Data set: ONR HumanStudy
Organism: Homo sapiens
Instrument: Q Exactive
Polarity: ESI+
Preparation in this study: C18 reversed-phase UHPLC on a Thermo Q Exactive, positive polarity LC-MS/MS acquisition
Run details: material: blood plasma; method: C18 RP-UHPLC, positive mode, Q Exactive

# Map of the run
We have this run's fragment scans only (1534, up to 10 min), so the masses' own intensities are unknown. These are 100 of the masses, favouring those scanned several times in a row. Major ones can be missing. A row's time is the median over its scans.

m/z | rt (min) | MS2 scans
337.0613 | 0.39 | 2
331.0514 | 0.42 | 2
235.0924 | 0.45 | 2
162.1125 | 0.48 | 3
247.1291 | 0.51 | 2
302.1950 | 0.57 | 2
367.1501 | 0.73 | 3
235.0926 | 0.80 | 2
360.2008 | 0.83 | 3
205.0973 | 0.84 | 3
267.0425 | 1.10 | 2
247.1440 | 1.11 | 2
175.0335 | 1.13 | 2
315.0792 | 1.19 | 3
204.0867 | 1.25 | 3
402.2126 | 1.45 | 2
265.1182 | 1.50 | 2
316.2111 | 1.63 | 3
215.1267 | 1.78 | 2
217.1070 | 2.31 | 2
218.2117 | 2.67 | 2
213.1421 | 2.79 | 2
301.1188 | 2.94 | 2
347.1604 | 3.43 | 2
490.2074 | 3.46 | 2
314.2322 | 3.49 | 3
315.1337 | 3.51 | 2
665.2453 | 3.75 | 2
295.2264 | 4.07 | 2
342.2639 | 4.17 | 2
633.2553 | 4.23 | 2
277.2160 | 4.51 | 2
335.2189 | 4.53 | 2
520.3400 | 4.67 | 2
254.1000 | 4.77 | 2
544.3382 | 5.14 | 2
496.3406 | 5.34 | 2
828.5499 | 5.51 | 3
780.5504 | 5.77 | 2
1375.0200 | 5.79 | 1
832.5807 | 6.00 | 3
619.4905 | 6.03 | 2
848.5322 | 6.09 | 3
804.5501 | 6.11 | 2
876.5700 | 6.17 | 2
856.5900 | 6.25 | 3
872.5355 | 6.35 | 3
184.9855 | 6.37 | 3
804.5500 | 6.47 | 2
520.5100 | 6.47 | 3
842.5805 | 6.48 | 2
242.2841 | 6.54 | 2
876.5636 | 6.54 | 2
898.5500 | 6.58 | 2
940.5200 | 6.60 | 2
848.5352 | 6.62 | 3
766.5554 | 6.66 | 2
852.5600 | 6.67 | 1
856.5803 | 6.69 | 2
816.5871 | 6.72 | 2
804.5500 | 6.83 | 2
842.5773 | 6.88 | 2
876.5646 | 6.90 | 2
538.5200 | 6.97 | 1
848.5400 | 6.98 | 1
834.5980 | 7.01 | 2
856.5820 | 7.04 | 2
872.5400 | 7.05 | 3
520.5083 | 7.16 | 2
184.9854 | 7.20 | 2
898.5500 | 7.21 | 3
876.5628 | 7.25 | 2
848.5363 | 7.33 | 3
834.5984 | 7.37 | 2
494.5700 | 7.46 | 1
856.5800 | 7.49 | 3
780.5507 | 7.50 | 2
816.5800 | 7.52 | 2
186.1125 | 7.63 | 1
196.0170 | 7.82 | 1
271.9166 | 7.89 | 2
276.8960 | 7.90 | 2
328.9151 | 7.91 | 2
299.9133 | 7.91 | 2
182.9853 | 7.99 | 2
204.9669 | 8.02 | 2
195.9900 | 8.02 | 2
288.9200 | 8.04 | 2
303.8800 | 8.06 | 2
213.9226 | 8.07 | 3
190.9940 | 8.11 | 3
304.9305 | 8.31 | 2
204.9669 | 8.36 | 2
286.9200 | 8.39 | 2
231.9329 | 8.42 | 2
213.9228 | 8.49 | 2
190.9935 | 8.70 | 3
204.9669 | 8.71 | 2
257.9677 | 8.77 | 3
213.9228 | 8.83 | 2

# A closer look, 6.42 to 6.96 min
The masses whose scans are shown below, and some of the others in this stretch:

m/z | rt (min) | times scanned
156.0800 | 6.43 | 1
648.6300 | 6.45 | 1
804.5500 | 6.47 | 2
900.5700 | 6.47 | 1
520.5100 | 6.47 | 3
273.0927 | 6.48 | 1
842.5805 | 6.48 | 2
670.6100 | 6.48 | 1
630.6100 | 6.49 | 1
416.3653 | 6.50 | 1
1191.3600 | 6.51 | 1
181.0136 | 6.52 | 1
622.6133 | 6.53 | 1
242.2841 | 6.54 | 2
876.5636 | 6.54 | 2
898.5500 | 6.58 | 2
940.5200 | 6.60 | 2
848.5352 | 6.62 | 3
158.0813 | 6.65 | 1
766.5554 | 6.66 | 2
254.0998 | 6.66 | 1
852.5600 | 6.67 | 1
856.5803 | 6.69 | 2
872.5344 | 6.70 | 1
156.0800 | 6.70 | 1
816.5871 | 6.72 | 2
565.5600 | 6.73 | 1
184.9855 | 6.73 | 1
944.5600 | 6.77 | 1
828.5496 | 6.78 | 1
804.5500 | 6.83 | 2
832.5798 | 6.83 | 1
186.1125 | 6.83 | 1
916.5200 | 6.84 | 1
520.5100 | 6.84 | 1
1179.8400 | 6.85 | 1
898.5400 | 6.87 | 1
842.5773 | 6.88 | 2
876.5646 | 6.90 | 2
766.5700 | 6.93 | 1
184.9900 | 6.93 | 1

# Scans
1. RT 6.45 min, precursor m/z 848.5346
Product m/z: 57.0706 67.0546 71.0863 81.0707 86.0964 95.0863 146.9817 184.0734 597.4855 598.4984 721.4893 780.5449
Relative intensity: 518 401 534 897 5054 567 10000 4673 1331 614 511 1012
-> Small ions: 95.0863 C7H11+, 86.0964 C5H12N+, 81.0707 C6H9+, 71.0863 C5H11+, 57.0706 C4H9+.

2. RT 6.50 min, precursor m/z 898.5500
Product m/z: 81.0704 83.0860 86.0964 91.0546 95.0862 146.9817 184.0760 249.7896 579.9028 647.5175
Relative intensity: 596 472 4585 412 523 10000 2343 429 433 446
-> Small ions: 95.0862 C7H11+, 86.0964 C5H12N+, 81.0704 C6H9+.

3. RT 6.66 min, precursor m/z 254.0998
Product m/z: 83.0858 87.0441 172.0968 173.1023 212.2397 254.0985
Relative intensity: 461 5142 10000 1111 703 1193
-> [M+Na]+ of C10H17NO5; best candidate, uncertain: 2-[acetyl(2-acetyloxyethyl)amino]ethyl acetate, CC(=O)OCCN(CCOC(C)=O)C(C)=O. (p = 0.64). Likely class: Carboxylic acids and derivatives.
Structure candidates for C10H17NO5 [M+Na]+, most likely first: 2-[acetyl(2-acetyloxyethyl)amino]ethyl acetate, CC(=O)OCCN(CCOC(C)=O)C(C)=O 0.64; other 0.36
Annotated peaks: 254.0985 C10H17NNaO5+ (precursor); 172.0968 C8H14NO3+ (loss of C2H3NaO2); 87.0441 C4H7O2+; 83.0858 C6H11+

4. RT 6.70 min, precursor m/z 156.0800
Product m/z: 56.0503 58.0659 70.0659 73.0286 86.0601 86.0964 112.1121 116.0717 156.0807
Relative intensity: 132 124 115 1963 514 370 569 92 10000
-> Tentative composition C11H10N+. Another ion of the same compound would help confirm this.

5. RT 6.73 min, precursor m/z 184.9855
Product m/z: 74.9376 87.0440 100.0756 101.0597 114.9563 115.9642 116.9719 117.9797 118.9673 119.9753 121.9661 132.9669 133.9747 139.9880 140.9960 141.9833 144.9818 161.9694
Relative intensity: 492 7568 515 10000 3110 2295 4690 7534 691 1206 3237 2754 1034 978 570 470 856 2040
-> Likely inorganic or metal-containing ion. (p = 0.80)

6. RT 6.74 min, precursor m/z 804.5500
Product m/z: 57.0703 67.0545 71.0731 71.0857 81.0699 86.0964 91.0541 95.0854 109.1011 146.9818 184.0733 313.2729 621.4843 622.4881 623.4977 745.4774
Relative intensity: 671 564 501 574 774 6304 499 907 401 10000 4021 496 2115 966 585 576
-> Likely formula C44H80NO8P ([M+Na]+, ion C44H80NNaO8P+). (p = 0.75). Likely class: Glycerophospholipids.
Annotated peaks: 745.4774 C41H71NaO8P+ (loss of C3H9N); 313.2729 C19H37O3+; 146.9818 C2H5NaO4P+; 109.1011 C8H13+; 95.0854 C7H11+; 91.0541 C7H7+; 86.0964 C5H12N+; 81.0699 C6H9+; 71.0857 C5H11+; 67.0545 C5H7+; 57.0703 C4H9+

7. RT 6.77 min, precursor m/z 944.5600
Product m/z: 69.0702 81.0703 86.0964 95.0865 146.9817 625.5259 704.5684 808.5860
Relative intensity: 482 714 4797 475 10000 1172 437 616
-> Small ions: 86.0964 C5H12N+, 81.0703 C6H9+.

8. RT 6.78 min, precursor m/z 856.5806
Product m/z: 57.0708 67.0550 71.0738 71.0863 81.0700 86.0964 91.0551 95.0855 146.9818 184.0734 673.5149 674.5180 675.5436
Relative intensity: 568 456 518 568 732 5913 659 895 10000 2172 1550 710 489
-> Lipid PC 40:6 (C48H84NO8P, [M+Na]+); chains and positions are not fixed. (p = 0.92).
Annotated peaks: 146.9818 C2H5NaO4P+; 95.0855 C7H11+; 91.0551 C7H7+; 86.0964 C5H12N+; 81.0700 C6H9+; 71.0863 C5H11+; 67.0550 C5H7+; 57.0708 C4H9+

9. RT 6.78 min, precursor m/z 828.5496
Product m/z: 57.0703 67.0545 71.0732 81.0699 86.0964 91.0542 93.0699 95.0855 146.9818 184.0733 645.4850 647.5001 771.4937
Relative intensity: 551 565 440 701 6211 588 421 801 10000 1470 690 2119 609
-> Likely formula C46H80NO8P ([M+Na]+, ion C46H80NNaO8P+). (p = 0.82). Likely class: Glycerophospholipids.
Annotated peaks: 771.4937 C43H73NaO8P+ (loss of C3H7N); 146.9818 C2H5NaO4P+; 95.0855 C7H11+; 93.0699 C7H9+; 91.0542 C7H7+; 86.0964 C5H12N+; 81.0699 C6H9+; 67.0545 C5H7+; 57.0703 C4H9+

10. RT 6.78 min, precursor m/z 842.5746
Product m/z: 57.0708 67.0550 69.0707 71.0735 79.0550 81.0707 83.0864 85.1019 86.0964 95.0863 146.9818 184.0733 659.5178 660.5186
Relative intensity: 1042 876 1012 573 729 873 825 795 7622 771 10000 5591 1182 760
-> Small ions: 95.0863 C7H11+, 86.0964 C5H12N+, 85.1019 C6H13+, 83.0864 C6H11+, 81.0707 C6H9+, 79.0550 C6H7+, 69.0707 C5H9+, 67.0550 C5H7+, 57.0708 C4H9+.

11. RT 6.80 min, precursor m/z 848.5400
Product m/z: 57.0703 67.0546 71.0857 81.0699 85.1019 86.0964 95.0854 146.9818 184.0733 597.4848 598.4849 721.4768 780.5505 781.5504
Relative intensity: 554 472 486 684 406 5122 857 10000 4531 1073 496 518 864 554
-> Tentative composition C45H80NNaO10P+. Another ion of the same compound would help confirm this. (p = 0.84).
Annotated peaks: 598.4849 C38H64NO4+; 146.9818 C2H5NaO4P+; 95.0854 C7H11+; 86.0964 C5H12N+; 85.1019 C6H13+; 81.0699 C6H9+; 71.0857 C5H11+; 67.0546 C5H7+; 57.0703 C4H9+

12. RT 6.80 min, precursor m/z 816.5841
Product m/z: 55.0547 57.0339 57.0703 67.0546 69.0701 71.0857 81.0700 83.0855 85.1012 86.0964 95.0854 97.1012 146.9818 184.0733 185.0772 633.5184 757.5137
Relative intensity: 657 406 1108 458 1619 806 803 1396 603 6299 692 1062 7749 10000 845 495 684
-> Comes out with scan 8, and together they fit one molecule, C48H84NO8P, as [M+Na]+ there and [M+H-H2O]+ here. From this scan alone: Small ions: 97.1012 C7H13+, 95.0854 C7H11+, 86.0964 C5H12N+, 85.1012 C6H13+, 83.0855 C6H11+, 81.0700 C6H9+, 71.0857 C5H11+, 69.0701 C5H9+, 57.0703 C4H9+, 55.0547 C4H7+.

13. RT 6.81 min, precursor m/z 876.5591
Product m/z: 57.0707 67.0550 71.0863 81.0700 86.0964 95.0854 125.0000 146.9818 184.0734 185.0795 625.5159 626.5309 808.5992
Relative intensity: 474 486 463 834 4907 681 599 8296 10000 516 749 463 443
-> Small ions: 95.0854 C7H11+, 86.0964 C5H12N+, 81.0700 C6H9+.

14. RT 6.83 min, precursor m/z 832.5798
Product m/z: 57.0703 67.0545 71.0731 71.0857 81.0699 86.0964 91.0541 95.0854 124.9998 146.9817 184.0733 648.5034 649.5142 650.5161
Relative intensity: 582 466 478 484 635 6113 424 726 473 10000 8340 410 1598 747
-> Tentative composition C46H84NNaO8P+. (p = 0.81).
Annotated peaks: 146.9817 C2H5NaO4P+; 95.0854 C7H11+; 91.0541 C7H7+; 86.0964 C5H12N+; 81.0699 C6H9+; 71.0857 C5H11+; 67.0545 C5H7+; 57.0703 C4H9+

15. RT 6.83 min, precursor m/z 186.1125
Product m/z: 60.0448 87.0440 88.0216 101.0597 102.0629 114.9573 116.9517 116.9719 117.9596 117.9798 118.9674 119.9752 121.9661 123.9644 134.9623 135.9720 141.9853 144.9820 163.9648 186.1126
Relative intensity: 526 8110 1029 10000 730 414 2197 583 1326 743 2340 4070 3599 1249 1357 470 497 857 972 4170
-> Composition C9H16NO3+; not identified further. This scan alone may not settle the call. (p = 0.97).
Annotated peaks: 186.1126 C9H16NO3+ (precursor); 101.0597 C5H9O2+ (loss of C4H7NO); 87.0440 C4H7O2+ (loss of C5H9NO); 60.0448 C2H6NO+

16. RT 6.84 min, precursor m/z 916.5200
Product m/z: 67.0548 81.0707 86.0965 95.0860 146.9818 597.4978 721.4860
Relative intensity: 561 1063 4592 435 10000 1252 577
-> Small ions: 86.0965 C5H12N+, 81.0707 C6H9+, 67.0548 C5H7+.

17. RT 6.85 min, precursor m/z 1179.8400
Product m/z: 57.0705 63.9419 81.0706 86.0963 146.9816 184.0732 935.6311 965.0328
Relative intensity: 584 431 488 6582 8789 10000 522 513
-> Small ions: 86.0963 C5H12N+, 57.0705 C4H9+.

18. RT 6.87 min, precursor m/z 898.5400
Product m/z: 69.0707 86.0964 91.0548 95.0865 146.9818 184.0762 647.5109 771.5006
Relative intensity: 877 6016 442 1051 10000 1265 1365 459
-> Small ions: 95.0865 C7H11+, 86.0964 C5H12N+, 69.0707 C5H9+.

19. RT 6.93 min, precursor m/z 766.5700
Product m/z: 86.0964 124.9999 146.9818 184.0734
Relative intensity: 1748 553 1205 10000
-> Tentative composition C44H81NO7P+. (p = 0.79). Likely class: Glycerophospholipids.
Annotated peaks: 184.0734 C5H15NO4P+; 124.9999 C2H6O4P+; 86.0964 C5H12N+

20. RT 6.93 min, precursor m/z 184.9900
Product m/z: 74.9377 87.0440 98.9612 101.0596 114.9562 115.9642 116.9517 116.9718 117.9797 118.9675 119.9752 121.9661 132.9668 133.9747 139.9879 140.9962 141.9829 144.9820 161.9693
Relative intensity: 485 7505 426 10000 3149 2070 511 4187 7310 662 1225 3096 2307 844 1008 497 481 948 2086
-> Likely inorganic or metal-containing ion. (p = 0.80)

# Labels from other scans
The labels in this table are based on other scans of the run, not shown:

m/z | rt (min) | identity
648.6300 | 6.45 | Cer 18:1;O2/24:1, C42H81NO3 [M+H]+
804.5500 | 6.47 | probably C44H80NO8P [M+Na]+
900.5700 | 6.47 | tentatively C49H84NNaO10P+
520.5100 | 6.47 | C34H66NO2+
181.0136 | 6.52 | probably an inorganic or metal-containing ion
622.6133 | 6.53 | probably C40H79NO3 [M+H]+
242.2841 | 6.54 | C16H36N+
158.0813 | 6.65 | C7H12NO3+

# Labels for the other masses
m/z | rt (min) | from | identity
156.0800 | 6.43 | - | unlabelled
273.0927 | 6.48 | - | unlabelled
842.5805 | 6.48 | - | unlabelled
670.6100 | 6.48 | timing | probably [M+Na]+ of the molecule that gives 648.6300 (Cer 18:1;O2/24:1)
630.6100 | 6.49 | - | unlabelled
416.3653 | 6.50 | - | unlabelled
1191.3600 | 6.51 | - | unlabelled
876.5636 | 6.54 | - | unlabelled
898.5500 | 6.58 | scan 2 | unlabelled
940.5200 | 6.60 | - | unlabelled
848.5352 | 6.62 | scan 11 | tentatively C45H80NNaO10P+
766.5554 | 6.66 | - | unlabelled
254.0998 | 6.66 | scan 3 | tentatively 2-[acetyl(2-acetyloxyethyl)amino]ethyl acetate, C10H17NO5 [M+Na]+, usually a lab contaminant
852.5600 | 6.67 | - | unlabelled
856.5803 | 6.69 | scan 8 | PC 40:6, C48H84NO8P [M+Na]+
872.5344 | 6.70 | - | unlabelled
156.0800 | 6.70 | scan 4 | tentatively C11H10N+
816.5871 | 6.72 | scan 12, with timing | probably [M+H-H2O]+ of the molecule that gives 856.5803 (PC 40:6)
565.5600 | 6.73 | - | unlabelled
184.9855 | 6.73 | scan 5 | probably an inorganic or metal-containing ion
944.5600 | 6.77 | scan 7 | unlabelled
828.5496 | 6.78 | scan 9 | probably C46H80NO8P [M+Na]+
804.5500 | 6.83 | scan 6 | probably C44H80NO8P [M+Na]+
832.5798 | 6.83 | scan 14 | tentatively C46H84NNaO8P+
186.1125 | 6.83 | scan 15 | probably C9H16NO3+
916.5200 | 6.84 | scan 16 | unlabelled
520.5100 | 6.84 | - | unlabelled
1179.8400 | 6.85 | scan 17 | unlabelled
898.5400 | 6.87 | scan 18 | unlabelled
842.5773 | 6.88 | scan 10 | unlabelled
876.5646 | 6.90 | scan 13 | unlabelled
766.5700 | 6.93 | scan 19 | tentatively C44H81NO7P+
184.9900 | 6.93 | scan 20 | probably an inorganic or metal-containing ion

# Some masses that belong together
- At 6.45 min, 2 masses probably come from one molecule, Cer 18:1;O2/24:1 (C42H81NO3): 648.6300 [M+H]+ and 670.6100 [M+Na]+.
- At 6.69 min, 2 masses probably come from one molecule, PC 40:6 (C48H84NO8P): 856.5803 [M+Na]+ and 816.5871 [M+H-H2O]+.